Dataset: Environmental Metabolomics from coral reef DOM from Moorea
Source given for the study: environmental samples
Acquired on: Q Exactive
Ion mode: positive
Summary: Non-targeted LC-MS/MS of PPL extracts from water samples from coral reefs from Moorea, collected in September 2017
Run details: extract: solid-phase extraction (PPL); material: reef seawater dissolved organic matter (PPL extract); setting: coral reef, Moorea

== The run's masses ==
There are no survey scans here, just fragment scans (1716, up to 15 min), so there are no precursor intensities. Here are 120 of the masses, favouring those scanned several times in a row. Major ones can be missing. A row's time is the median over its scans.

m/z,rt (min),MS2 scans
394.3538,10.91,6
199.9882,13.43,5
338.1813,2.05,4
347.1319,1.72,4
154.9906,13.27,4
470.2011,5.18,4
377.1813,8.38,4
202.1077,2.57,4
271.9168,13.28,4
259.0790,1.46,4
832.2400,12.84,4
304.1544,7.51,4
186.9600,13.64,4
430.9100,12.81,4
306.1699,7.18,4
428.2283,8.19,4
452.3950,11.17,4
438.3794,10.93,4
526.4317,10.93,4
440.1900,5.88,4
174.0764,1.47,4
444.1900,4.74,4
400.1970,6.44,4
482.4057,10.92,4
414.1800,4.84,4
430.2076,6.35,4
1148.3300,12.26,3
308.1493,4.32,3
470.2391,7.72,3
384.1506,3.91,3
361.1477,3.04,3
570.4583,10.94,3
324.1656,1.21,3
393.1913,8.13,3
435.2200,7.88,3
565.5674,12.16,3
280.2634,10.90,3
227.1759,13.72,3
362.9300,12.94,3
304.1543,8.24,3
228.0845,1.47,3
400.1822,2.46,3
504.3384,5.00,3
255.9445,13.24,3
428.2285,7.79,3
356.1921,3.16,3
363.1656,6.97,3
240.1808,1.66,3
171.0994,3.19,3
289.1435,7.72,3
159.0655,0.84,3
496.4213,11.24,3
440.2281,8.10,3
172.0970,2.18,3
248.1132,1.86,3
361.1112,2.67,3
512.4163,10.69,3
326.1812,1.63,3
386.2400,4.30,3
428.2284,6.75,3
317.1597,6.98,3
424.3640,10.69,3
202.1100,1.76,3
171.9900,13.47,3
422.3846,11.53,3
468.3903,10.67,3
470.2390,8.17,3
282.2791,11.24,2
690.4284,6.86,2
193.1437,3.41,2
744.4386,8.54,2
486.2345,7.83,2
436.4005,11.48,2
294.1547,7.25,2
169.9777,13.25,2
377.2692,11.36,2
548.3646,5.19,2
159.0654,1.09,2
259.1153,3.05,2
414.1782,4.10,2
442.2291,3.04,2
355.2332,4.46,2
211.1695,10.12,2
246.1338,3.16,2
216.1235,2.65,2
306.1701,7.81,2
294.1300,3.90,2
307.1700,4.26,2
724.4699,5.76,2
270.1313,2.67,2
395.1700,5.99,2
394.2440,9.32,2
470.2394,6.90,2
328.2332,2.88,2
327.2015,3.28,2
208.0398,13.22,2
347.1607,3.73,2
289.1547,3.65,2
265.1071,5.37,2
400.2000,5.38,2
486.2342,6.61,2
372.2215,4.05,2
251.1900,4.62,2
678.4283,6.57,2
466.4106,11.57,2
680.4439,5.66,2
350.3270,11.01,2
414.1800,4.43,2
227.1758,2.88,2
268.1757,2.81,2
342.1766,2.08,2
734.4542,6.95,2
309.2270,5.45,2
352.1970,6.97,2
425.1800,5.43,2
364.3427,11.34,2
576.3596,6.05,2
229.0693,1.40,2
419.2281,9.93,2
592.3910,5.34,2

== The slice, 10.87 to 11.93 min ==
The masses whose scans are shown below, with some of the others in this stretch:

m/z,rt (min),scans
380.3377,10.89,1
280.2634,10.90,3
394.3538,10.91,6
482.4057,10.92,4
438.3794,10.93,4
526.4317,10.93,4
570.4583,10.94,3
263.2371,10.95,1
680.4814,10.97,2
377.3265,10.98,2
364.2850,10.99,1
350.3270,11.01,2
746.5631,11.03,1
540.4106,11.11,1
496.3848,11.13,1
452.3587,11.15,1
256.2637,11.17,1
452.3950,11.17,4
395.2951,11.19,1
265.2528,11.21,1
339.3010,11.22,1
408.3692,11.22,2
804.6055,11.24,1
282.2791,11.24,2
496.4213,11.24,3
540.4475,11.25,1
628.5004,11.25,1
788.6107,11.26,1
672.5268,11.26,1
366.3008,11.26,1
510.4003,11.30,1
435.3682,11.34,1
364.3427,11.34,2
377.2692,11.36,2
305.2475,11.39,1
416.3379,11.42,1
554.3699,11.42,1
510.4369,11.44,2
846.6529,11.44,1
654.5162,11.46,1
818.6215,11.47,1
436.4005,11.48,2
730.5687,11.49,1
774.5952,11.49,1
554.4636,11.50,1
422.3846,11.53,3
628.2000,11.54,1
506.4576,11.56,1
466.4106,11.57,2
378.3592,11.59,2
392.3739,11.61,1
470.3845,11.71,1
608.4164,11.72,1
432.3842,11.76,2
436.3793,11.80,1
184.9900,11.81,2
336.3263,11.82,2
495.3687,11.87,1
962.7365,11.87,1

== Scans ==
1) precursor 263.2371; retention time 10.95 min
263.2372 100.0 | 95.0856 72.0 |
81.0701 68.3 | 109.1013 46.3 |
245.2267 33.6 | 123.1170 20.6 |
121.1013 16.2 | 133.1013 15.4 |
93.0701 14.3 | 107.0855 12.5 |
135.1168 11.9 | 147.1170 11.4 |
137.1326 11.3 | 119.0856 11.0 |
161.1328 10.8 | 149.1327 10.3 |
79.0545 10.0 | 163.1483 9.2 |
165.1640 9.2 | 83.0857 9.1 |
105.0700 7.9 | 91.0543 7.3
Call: Ion formula C18H31O+; adduct and structure open. Estimated probability 1.00.
Peak formulas, by exact mass: 263.2372 C18H31O+ precursor; 245.2267 C18H29+ (H2O lost); 165.1640 C12H21+ (C6H10O lost); 163.1483 C12H19+ (C6H12O lost); 161.1328 C12H17+ (C6H14O lost); 149.1327 C11H17+ (C7H14O lost); 147.1170 C11H15+ (C7H16O lost); 137.1326 C10H17+ (C8H14O lost); 135.1168 C10H15+ (C8H16O lost); 133.1013 C10H13+ (C8H18O lost); 123.1170 C9H15+ (C9H16O lost); 121.1013 C9H13+ (C9H18O lost); 119.0856 C9H11+ (C9H20O lost); 109.1013 C8H13+ (C10H18O lost); 107.0855 C8H11+ (C10H20O lost); 105.0700 C8H9+ (C10H22O lost); 95.0856 C7H11+ (C11H20O lost); 93.0701 C7H9+ (C11H22O lost); 91.0543 C7H7+ (C11H24O lost); 83.0857 C6H11+ (C12H20O lost); 81.0701 C6H9+ (C12H22O lost); 79.0545 C6H7+ (C12H24O lost)

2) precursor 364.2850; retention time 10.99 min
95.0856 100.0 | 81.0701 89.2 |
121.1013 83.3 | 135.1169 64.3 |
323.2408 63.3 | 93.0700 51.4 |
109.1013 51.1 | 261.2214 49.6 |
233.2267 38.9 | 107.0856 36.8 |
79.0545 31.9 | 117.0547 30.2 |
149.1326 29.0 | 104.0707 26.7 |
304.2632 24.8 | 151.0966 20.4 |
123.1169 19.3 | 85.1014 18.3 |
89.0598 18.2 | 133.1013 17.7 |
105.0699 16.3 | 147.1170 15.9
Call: Probably FA 20:3 amide of glycine, C22H37NO3, as [M+H]+. Estimated probability 0.71.
Peak formulas, by exact mass: 304.2632 C20H34NO+ (C2H4O2 lost); 261.2214 C18H29O+ (C4H9NO2 lost); 233.2267 C17H29+ (C5H9NO3 lost); 149.1326 C11H17+; 147.1170 C11H15+; 135.1169 C10H15+; 133.1013 C10H13+; 123.1169 C9H15+; 121.1013 C9H13+; 117.0547 C5H9O3+; 109.1013 C8H13+; 107.0856 C8H11+; 105.0699 C8H9+; 104.0707 C4H10NO2+; 95.0856 C7H11+; 93.0700 C7H9+; 85.1014 C6H13+; 81.0701 C6H9+; 79.0545 C6H7+

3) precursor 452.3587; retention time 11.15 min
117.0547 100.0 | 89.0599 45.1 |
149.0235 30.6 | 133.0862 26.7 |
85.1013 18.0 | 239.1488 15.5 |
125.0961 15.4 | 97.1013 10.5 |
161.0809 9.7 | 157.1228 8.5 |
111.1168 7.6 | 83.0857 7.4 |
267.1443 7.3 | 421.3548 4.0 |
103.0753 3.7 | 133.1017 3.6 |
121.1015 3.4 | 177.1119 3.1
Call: Likely formula C23H46O7 ([M+NH4]+, ion C23H50NO7+). Estimated probability 0.96.
Peak formulas, by exact mass: 267.1443 C11H23O7+ (C12H27N lost); 239.1488 C10H23O6+; 161.0809 C7H13O4+; 157.1228 C9H17O2+; 133.0862 C6H13O3+; 125.0961 C8H13O+; 117.0547 C5H9O3+; 111.1168 C8H15+; 97.1013 C7H13+; 89.0599 C4H9O2+; 85.1013 C6H13+; 83.0857 C6H11+

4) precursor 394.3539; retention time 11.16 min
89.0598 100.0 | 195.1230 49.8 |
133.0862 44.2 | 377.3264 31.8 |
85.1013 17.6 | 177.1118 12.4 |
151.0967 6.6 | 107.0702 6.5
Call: Neutral losses: NH3 to 377.3264. Fragments with one fitting formula: 151.0967 C6H15O4+, 133.0862 C6H13O3+, 107.0702 C4H11O3+, 89.0598 C4H9O2+, 85.1013 C6H13+.

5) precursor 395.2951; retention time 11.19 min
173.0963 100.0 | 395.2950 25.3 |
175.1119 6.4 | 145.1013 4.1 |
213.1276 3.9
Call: Ion formula C27H39O2+; adduct and structure open. Estimated probability 0.94.
Peak formulas, by exact mass: 395.2950 C27H39O2+ precursor; 175.1119 C12H15O+; 173.0963 C12H13O+; 145.1013 C11H13+

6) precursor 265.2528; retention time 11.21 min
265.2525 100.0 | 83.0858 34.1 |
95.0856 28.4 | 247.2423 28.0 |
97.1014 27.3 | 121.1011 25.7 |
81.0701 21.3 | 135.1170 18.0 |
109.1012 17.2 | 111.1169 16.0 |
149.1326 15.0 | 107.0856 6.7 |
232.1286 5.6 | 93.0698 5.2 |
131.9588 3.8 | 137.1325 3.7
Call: Ion formula C18H33O+; adduct and structure open. Estimated probability 1.00.
Peak formulas, by exact mass: 265.2525 C18H33O+ precursor; 247.2423 C18H31+ (H2O lost); 149.1326 C11H17+ (C7H16O lost); 137.1325 C10H17+ (C8H16O lost); 135.1170 C10H15+ (C8H18O lost); 121.1011 C9H13+ (C9H20O lost); 111.1169 C8H15+ (C10H18O lost); 109.1012 C8H13+ (C10H20O lost); 107.0856 C8H11+ (C10H22O lost); 97.1014 C7H13+ (C11H20O lost); 95.0856 C7H11+ (C11H22O lost); 93.0698 C7H9+ (C11H24O lost); 83.0858 C6H11+ (C12H22O lost); 81.0701 C6H9+ (C12H24O lost)

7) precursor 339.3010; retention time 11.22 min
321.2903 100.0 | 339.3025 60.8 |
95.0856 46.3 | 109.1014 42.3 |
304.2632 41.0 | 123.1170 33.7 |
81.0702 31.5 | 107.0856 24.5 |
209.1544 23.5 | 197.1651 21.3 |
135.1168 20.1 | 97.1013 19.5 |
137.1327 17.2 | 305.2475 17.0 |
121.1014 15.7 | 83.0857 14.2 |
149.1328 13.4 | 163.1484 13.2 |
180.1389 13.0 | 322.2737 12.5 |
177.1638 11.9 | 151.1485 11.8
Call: Likely formula C20H38N2O2 ([M+H]+, ion C20H39N2O2+). Estimated probability 0.87.
Peak formulas, by exact mass: 339.3025 C20H39N2O2+ precursor; 322.2737 C20H36NO2+ (NH3 lost); 321.2903 C20H37N2O+ (H2O lost); 304.2632 C20H34NO+ (H2O + NH3 lost); 209.1544 C13H21O2+ (C7H18N2 lost); 197.1651 C11H21N2O+ (C9H18O lost); 180.1389 C11H18NO+ (C9H21NO lost); 177.1638 C13H21+ (C7H18N2O2 lost); 163.1484 C12H19+ (C8H20N2O2 lost); 151.1485 C11H19+ (C9H20N2O2 lost); 149.1328 C11H17+ (C9H22N2O2 lost); 137.1327 C10H17+; 135.1168 C10H15+; 123.1170 C9H15+; 121.1014 C9H13+; 109.1014 C8H13+; 107.0856 C8H11+; 97.1013 C7H13+; 95.0856 C7H11+; 83.0857 C6H11+; 81.0702 C6H9+

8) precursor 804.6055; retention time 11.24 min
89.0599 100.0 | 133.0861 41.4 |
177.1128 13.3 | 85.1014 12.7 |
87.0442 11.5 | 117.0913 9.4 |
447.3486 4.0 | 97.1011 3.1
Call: Likely formula C40H82O14 ([M+NH4]+, ion C40H86NO14+). Estimated probability 0.92.
Candidates for C40H82O14 [M+NH4]+, with the chance of each: CCCCCCCCCCCCCCOCCOCCOCCOCCOCCOCCOCCOCCOCCOCCOCCOCCOCCO: 0.49; other: 0.51
Peak formulas, by exact mass: 177.1128 C8H17O4+; 133.0861 C6H13O3+; 117.0913 C6H13O2+; 89.0599 C4H9O2+; 87.0442 C4H7O2+; 85.1014 C6H13+

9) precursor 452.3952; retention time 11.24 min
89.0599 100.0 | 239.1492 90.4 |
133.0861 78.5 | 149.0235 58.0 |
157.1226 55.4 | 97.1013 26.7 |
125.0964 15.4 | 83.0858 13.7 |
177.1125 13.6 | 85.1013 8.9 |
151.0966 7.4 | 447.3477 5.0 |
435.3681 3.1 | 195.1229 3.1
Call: Tentatively CCCCCCCCCCCCCCOCCOCCOCCOCCOCCO or a related isomer (C24H50O6, [M+NH4]+). Estimated probability 0.52.
Candidates for C24H50O6 [M+NH4]+, with the chance of each: CCCCCCCCCCCCCCOCCOCCOCCOCCOCCO: 0.32; other: 0.68
Peak formulas, by exact mass: 239.1492 C10H23O6+; 157.1226 C9H17O2+; 151.0966 C6H15O4+; 125.0964 C8H13O+; 97.1013 C7H13+; 85.1013 C6H13+; 83.0858 C6H11+

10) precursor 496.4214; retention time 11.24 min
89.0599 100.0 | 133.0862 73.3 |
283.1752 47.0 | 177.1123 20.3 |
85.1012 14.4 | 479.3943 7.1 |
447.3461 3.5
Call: Likely formula C26H54O7 ([M+NH4]+, ion C26H58NO7+). Estimated probability 0.90.
Peak formulas, by exact mass: 479.3943 C26H55O7+ (NH3 lost); 283.1752 C12H27O7+; 85.1012 C6H13+

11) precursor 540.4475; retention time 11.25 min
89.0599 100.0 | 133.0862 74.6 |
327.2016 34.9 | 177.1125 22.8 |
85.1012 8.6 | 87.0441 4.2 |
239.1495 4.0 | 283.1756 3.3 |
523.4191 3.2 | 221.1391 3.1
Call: Tentatively CCCCCCCCCCCCCCOCCOCCOCCOCCOCCOCCOCCO or a related isomer (C28H58O8, [M+NH4]+). Estimated probability 0.60. Class: Organooxygen compounds.
Peak formulas, by exact mass: 327.2016 C14H31O8+; 87.0441 C4H7O2+; 85.1012 C6H13+

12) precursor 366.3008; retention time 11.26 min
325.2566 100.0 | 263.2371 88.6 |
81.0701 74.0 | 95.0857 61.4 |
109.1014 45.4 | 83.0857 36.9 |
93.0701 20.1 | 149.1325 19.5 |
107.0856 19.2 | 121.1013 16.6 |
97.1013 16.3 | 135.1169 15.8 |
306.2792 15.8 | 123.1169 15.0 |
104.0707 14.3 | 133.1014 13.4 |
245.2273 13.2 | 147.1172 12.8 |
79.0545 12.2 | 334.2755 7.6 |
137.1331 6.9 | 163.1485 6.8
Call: Likely formula C22H39NO3 ([M+H]+, ion C22H40NO3+). Estimated probability 0.83.
Candidates for C22H39NO3 [M+H]+, with the chance of each: CCCCCCCCCCCCCC=CC=CC(=O)NC(C)C(=O)OC (in silico): 0.16; other: 0.84
Peak formulas, by exact mass: 334.2755 C21H36NO2+ (CH4O lost); 306.2792 C20H36NO+ (C2H4O2 lost); 263.2371 C18H31O+ (C4H9NO2 lost); 245.2273 C18H29+ (C4H11NO3 lost); 163.1485 C12H19+; 149.1325 C11H17+; 147.1172 C11H15+; 137.1331 C10H17+; 135.1169 C10H15+; 133.1014 C10H13+; 123.1169 C9H15+; 121.1013 C9H13+; 109.1014 C8H13+; 107.0856 C8H11+; 104.0707 C4H10NO2+; 97.1013 C7H13+; 95.0857 C7H11+; 93.0701 C7H9+; 83.0857 C6H11+; 81.0701 C6H9+; 79.0545 C6H7+

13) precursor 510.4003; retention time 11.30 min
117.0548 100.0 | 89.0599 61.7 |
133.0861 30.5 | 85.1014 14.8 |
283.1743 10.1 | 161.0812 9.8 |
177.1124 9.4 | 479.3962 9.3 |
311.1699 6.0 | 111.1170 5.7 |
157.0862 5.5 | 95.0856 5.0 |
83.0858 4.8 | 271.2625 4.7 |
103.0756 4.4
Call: Likely formula C26H52O8 ([M+NH4]+, ion C26H56NO8+). Estimated probability 0.96.
Candidates for C26H52O8 [M+NH4]+, with the chance of each: CCCCCCCCCCCCCOCCOCCOCCOCCOCCOCC(=O)OC: 0.52; other: 0.48
Peak formulas, by exact mass: 311.1699 C13H27O8+ (C13H29N lost); 271.2625 C17H35O2+; 177.1124 C8H17O4+; 161.0812 C7H13O4+; 157.0862 C8H13O3+; 133.0861 C6H13O3+; 117.0548 C5H9O3+; 111.1170 C8H15+; 103.0756 C5H11O2+; 95.0856 C7H11+; 89.0599 C4H9O2+; 85.1014 C6H13+; 83.0858 C6H11+

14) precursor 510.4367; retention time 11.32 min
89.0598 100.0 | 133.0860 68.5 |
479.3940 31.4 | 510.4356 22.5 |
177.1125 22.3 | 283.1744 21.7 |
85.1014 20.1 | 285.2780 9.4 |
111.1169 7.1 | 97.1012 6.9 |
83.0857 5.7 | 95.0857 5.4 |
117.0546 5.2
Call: Tentatively CCCCCCCCCCCCCCCOCCOCCOCCOCCOCCOCCO or a related isomer (C27H56O7, [M+NH4]+). Estimated probability 0.57.
Peak formulas, by exact mass: 510.4356 C27H60NO7+ precursor; 479.3940 C26H55O7+ (CH5N lost); 283.1744 C12H27O7+; 117.0546 C5H9O3+; 111.1169 C8H15+; 97.1012 C7H13+; 95.0857 C7H11+; 85.1014 C6H13+; 83.0857 C6H11+

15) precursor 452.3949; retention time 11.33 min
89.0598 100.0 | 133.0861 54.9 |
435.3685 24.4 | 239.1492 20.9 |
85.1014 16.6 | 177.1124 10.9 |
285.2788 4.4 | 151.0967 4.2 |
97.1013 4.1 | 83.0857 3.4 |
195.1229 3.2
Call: Tentatively CCCCCCCCCCCCCCOCCOCCOCCOCCOCCO or a related isomer (C24H50O6, [M+NH4]+). Estimated probability 0.54. Class: Organooxygen compounds.
Peak formulas, by exact mass: 435.3685 C24H51O6+ (NH3 lost); 239.1492 C10H23O6+; 151.0967 C6H15O4+; 97.1013 C7H13+; 85.1014 C6H13+

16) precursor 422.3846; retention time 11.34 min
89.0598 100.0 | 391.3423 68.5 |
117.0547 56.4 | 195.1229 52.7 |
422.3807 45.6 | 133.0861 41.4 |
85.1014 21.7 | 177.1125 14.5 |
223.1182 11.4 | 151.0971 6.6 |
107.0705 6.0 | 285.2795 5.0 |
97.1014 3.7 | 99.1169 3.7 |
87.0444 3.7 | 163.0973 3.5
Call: Best ion formula, uncertain: C23H52NO5+. Estimated probability 0.63.
Candidates for C23H48O5 [M+NH4]+, with the chance of each: 2-[2-[2-(2-pentadecoxyethoxy)ethoxy]ethoxy]ethanol, CCCCCCCCCCCCCCCOCCOCCOCCOCCO: 0.37; other: 0.63
Peak formulas, by exact mass: 422.3807 C23H52NO5+ precursor; 391.3423 C22H47O5+ (CH5N lost); 195.1229 C8H19O5+; 151.0971 C6H15O4+; 117.0547 C5H9O3+; 107.0705 C4H11O3+; 85.1014 C6H13+

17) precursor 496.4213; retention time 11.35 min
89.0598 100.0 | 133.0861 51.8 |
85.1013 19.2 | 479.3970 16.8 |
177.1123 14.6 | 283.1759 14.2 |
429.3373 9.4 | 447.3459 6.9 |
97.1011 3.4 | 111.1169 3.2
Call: Tentatively 3,6,9,12,15,18-Hexaoxadotriacontan-1-ol, CCCCCCCCCCCCCCOCCOCCOCCOCCOCCOCCO or a related isomer (C26H54O7, [M+NH4]+). Estimated probability 0.59.
Peak formulas, by exact mass: 283.1759 C12H27O7+; 85.1013 C6H13+

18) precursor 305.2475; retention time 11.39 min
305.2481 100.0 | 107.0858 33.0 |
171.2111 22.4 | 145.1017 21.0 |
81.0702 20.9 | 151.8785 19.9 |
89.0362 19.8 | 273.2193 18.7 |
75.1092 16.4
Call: Ion formula C20H33O2+; adduct and structure open. Estimated probability 0.99.
Candidates for C20H32O2 [M+H]+, with the chance of each: Drostanolone, CC1CC2(C)C(CCC3C4CCC(O)C4(C)CCC32)CC1=O: 0.39; C=C(CC(O)C=C(C)C)C1CC(O)C2(C)C3CCC(C)C3C12: 0.06; other: 0.55
Peak formulas, by exact mass: 305.2481 C20H33O2+ precursor; 171.2111 C12H27+ (C8H6O2 lost); 145.1017 C11H13+ (C9H20O2 lost); 107.0858 C8H11+ (C12H22O2 lost); 81.0702 C6H9+

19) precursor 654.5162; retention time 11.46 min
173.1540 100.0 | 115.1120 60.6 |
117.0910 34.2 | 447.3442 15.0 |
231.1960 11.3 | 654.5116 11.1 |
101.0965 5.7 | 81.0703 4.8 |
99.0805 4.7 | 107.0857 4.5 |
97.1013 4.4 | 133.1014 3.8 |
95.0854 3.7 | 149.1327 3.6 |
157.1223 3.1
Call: Best ion formula, uncertain: C34H72NO10+. This ion alone may not settle the call. Estimated probability 0.57.
Peak formulas, by exact mass: 654.5116 C34H72NO10+ precursor; 231.1960 C13H27O3+; 173.1540 C10H21O2+; 117.0910 C6H13O2+; 115.1120 C7H15O+; 107.0857 C8H11+; 101.0965 C6H13O+; 99.0805 C6H11O+; 97.1013 C7H13+; 81.0703 C6H9+

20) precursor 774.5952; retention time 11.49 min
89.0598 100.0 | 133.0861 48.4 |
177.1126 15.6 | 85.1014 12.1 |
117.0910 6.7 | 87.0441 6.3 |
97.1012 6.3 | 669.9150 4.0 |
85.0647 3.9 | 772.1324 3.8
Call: Likely formula C39H80O13 ([M+NH4]+, ion C39H84NO13+). Estimated probability 0.97.
Candidates for C39H80O13 [M+NH4]+, with the chance of each: CCCCCCCCCCCCCCCOCCOCCOCCOCCOCCOCCOCCOCCOCCOCCOCCOCCO: 0.49; other: 0.51
Peak formulas, by exact mass: 177.1126 C8H17O4+; 133.0861 C6H13O3+; 117.0910 C6H13O2+; 97.1012 C7H13+; 89.0598 C4H9O2+; 87.0441 C4H7O2+; 85.1014 C6H13+

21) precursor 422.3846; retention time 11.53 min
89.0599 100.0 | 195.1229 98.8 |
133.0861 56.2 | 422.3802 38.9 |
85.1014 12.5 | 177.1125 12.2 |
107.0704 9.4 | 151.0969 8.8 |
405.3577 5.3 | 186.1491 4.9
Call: Tentatively 2-[2-[2-(2-pentadecoxyethoxy)ethoxy]ethoxy]ethanol, CCCCCCCCCCCCCCCOCCOCCOCCOCCO or a related isomer (C23H48O5, [M+NH4]+). Estimated probability 0.51.
Peak formulas, by exact mass: 422.3802 C23H52NO5+ precursor; 405.3577 C23H49O5+ (NH3 lost); 195.1229 C8H19O5+; 186.1491 C10H20NO2+; 151.0969 C6H15O4+; 107.0704 C4H11O3+; 85.1014 C6H13+

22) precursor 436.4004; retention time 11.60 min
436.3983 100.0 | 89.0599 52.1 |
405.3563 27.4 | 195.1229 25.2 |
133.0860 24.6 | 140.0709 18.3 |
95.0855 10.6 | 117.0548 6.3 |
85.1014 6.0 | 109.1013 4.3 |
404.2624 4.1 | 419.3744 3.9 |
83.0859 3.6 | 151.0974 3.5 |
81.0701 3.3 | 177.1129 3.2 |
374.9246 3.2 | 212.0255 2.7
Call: Tentatively 2-[2-[2-(2-hexadecoxyethoxy)ethoxy]ethoxy]ethanol, CCCCCCCCCCCCCCCCOCCOCCOCCOCCO or a related isomer (C24H50O5, [M+NH4]+). Estimated probability 0.50.
Candidates for C24H50O5 [M+NH4]+, with the chance of each: 2-[2-[2-(2-hexadecoxyethoxy)ethoxy]ethoxy]ethanol, CCCCCCCCCCCCCCCCOCCOCCOCCOCCO: 0.41; other: 0.59
Peak formulas, by exact mass: 436.3983 C24H54NO5+ precursor; 419.3744 C24H51O5+ (NH3 lost); 195.1229 C8H19O5+; 151.0974 C6H15O4+; 117.0548 C5H9O3+; 109.1013 C8H13+; 95.0855 C7H11+; 85.1014 C6H13+; 83.0859 C6H11+; 81.0701 C6H9+

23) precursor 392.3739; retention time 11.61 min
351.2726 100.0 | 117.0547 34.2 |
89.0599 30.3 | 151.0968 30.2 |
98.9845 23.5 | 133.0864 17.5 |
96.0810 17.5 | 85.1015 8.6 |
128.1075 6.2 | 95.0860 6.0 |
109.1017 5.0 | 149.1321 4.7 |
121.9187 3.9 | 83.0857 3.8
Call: Best ion formula, uncertain: C22H50NO4+. Estimated probability 0.82.
Peak formulas, by exact mass: 151.0968 C6H15O4+; 149.1321 C11H17+; 117.0547 C5H9O3+; 109.1017 C8H13+; 95.0860 C7H11+; 85.1015 C6H13+

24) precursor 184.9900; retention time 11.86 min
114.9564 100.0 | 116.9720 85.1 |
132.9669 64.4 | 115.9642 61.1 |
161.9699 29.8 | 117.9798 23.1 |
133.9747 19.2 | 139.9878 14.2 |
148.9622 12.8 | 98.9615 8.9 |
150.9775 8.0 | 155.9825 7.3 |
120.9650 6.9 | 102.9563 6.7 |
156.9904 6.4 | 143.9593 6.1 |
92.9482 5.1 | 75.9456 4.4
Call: Likely inorganic or metal-containing ion. Estimated probability 0.80.

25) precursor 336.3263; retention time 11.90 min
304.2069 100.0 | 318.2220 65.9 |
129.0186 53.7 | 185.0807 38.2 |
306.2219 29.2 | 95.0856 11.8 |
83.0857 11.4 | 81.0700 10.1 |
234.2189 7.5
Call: Ion formula C22H42NO+; adduct and structure open. This scan alone may not settle the call.

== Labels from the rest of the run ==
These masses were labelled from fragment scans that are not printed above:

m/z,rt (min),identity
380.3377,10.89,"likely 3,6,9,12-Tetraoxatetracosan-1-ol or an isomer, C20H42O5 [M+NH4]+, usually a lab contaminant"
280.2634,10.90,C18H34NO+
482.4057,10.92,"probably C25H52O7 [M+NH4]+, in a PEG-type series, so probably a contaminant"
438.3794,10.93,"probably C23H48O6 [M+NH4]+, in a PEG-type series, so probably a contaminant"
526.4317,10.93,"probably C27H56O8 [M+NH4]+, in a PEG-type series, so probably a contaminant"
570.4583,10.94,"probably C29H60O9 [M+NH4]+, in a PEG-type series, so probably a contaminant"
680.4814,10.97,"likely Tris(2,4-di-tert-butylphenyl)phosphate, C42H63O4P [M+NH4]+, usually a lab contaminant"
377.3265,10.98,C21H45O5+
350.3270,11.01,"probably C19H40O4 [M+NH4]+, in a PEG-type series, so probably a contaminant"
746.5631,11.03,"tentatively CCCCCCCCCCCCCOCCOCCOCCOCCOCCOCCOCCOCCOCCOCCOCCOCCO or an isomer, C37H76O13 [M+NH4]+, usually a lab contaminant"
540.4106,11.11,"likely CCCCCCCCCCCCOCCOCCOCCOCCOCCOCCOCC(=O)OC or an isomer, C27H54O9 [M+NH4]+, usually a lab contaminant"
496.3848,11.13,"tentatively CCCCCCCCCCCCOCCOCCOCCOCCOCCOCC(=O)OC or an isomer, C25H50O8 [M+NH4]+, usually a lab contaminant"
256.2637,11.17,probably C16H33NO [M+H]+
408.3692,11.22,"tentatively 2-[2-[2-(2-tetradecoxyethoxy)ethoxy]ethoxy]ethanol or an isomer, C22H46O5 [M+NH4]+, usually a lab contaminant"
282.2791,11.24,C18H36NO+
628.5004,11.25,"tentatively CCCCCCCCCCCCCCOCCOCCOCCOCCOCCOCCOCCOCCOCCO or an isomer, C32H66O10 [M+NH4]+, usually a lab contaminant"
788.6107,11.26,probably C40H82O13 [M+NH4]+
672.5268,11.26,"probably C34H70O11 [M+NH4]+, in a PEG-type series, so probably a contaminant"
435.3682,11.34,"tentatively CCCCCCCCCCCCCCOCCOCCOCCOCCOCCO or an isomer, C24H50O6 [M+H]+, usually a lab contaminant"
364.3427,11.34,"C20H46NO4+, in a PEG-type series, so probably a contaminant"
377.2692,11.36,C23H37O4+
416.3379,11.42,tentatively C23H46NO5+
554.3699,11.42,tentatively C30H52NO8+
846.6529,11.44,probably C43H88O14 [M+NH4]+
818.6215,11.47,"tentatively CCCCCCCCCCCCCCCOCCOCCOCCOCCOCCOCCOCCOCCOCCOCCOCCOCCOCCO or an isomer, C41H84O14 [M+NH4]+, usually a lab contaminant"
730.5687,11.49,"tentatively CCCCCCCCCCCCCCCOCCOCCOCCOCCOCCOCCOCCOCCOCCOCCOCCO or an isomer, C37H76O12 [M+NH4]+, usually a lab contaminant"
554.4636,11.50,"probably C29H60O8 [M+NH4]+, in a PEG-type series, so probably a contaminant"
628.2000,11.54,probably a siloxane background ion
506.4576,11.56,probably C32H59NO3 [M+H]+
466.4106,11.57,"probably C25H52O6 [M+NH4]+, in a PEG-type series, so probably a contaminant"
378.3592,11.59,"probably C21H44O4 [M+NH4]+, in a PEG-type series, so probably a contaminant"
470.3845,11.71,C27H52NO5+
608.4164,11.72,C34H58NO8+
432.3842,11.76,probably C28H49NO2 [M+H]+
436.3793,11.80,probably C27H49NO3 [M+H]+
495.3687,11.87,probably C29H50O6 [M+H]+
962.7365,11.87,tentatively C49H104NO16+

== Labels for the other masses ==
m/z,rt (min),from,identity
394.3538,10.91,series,"probably an ethoxylated polymer, one of a series 44.026 Da apart in neutral mass"
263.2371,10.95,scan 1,C18H31O+
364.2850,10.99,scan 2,"likely FA 20:3 amide of glycine, C22H37NO3 [M+H]+"
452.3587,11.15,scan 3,probably C23H46O7 [M+NH4]+
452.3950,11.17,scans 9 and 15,"tentatively CCCCCCCCCCCCCCOCCOCCOCCOCCOCCO or an isomer, C24H50O6 [M+NH4]+, usually a lab contaminant"
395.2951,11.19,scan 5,C27H39O2+
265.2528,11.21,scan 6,C18H33O+
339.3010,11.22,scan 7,probably C20H38N2O2 [M+H]+
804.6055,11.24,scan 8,probably C40H82O14 [M+NH4]+
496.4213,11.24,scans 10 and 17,"tentatively 3,6,9,12,15,18-Hexaoxadotriacontan-1-ol or an isomer, C26H54O7 [M+NH4]+, usually a lab contaminant"
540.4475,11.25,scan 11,"tentatively CCCCCCCCCCCCCCOCCOCCOCCOCCOCCOCCOCCO or an isomer, C28H58O8 [M+NH4]+, usually a lab contaminant"
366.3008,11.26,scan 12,probably C22H39NO3 [M+H]+
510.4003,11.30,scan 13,probably C26H52O8 [M+NH4]+
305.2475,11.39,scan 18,C20H33O2+
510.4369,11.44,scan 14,"tentatively CCCCCCCCCCCCCCCOCCOCCOCCOCCOCCOCCO or an isomer, C27H56O7 [M+NH4]+, usually a lab contaminant"
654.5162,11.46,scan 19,tentatively C34H72NO10+
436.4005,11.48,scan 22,"tentatively 2-[2-[2-(2-hexadecoxyethoxy)ethoxy]ethoxy]ethanol or an isomer, C24H50O5 [M+NH4]+, usually a lab contaminant"
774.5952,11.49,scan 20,probably C39H80O13 [M+NH4]+
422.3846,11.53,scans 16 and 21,"tentatively 2-[2-[2-(2-pentadecoxyethoxy)ethoxy]ethoxy]ethanol or an isomer, C23H48O5 [M+NH4]+, usually a lab contaminant"
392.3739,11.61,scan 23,tentatively C22H50NO4+
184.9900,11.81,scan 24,probably an inorganic or metal-containing ion
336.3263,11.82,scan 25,probably C22H42NO+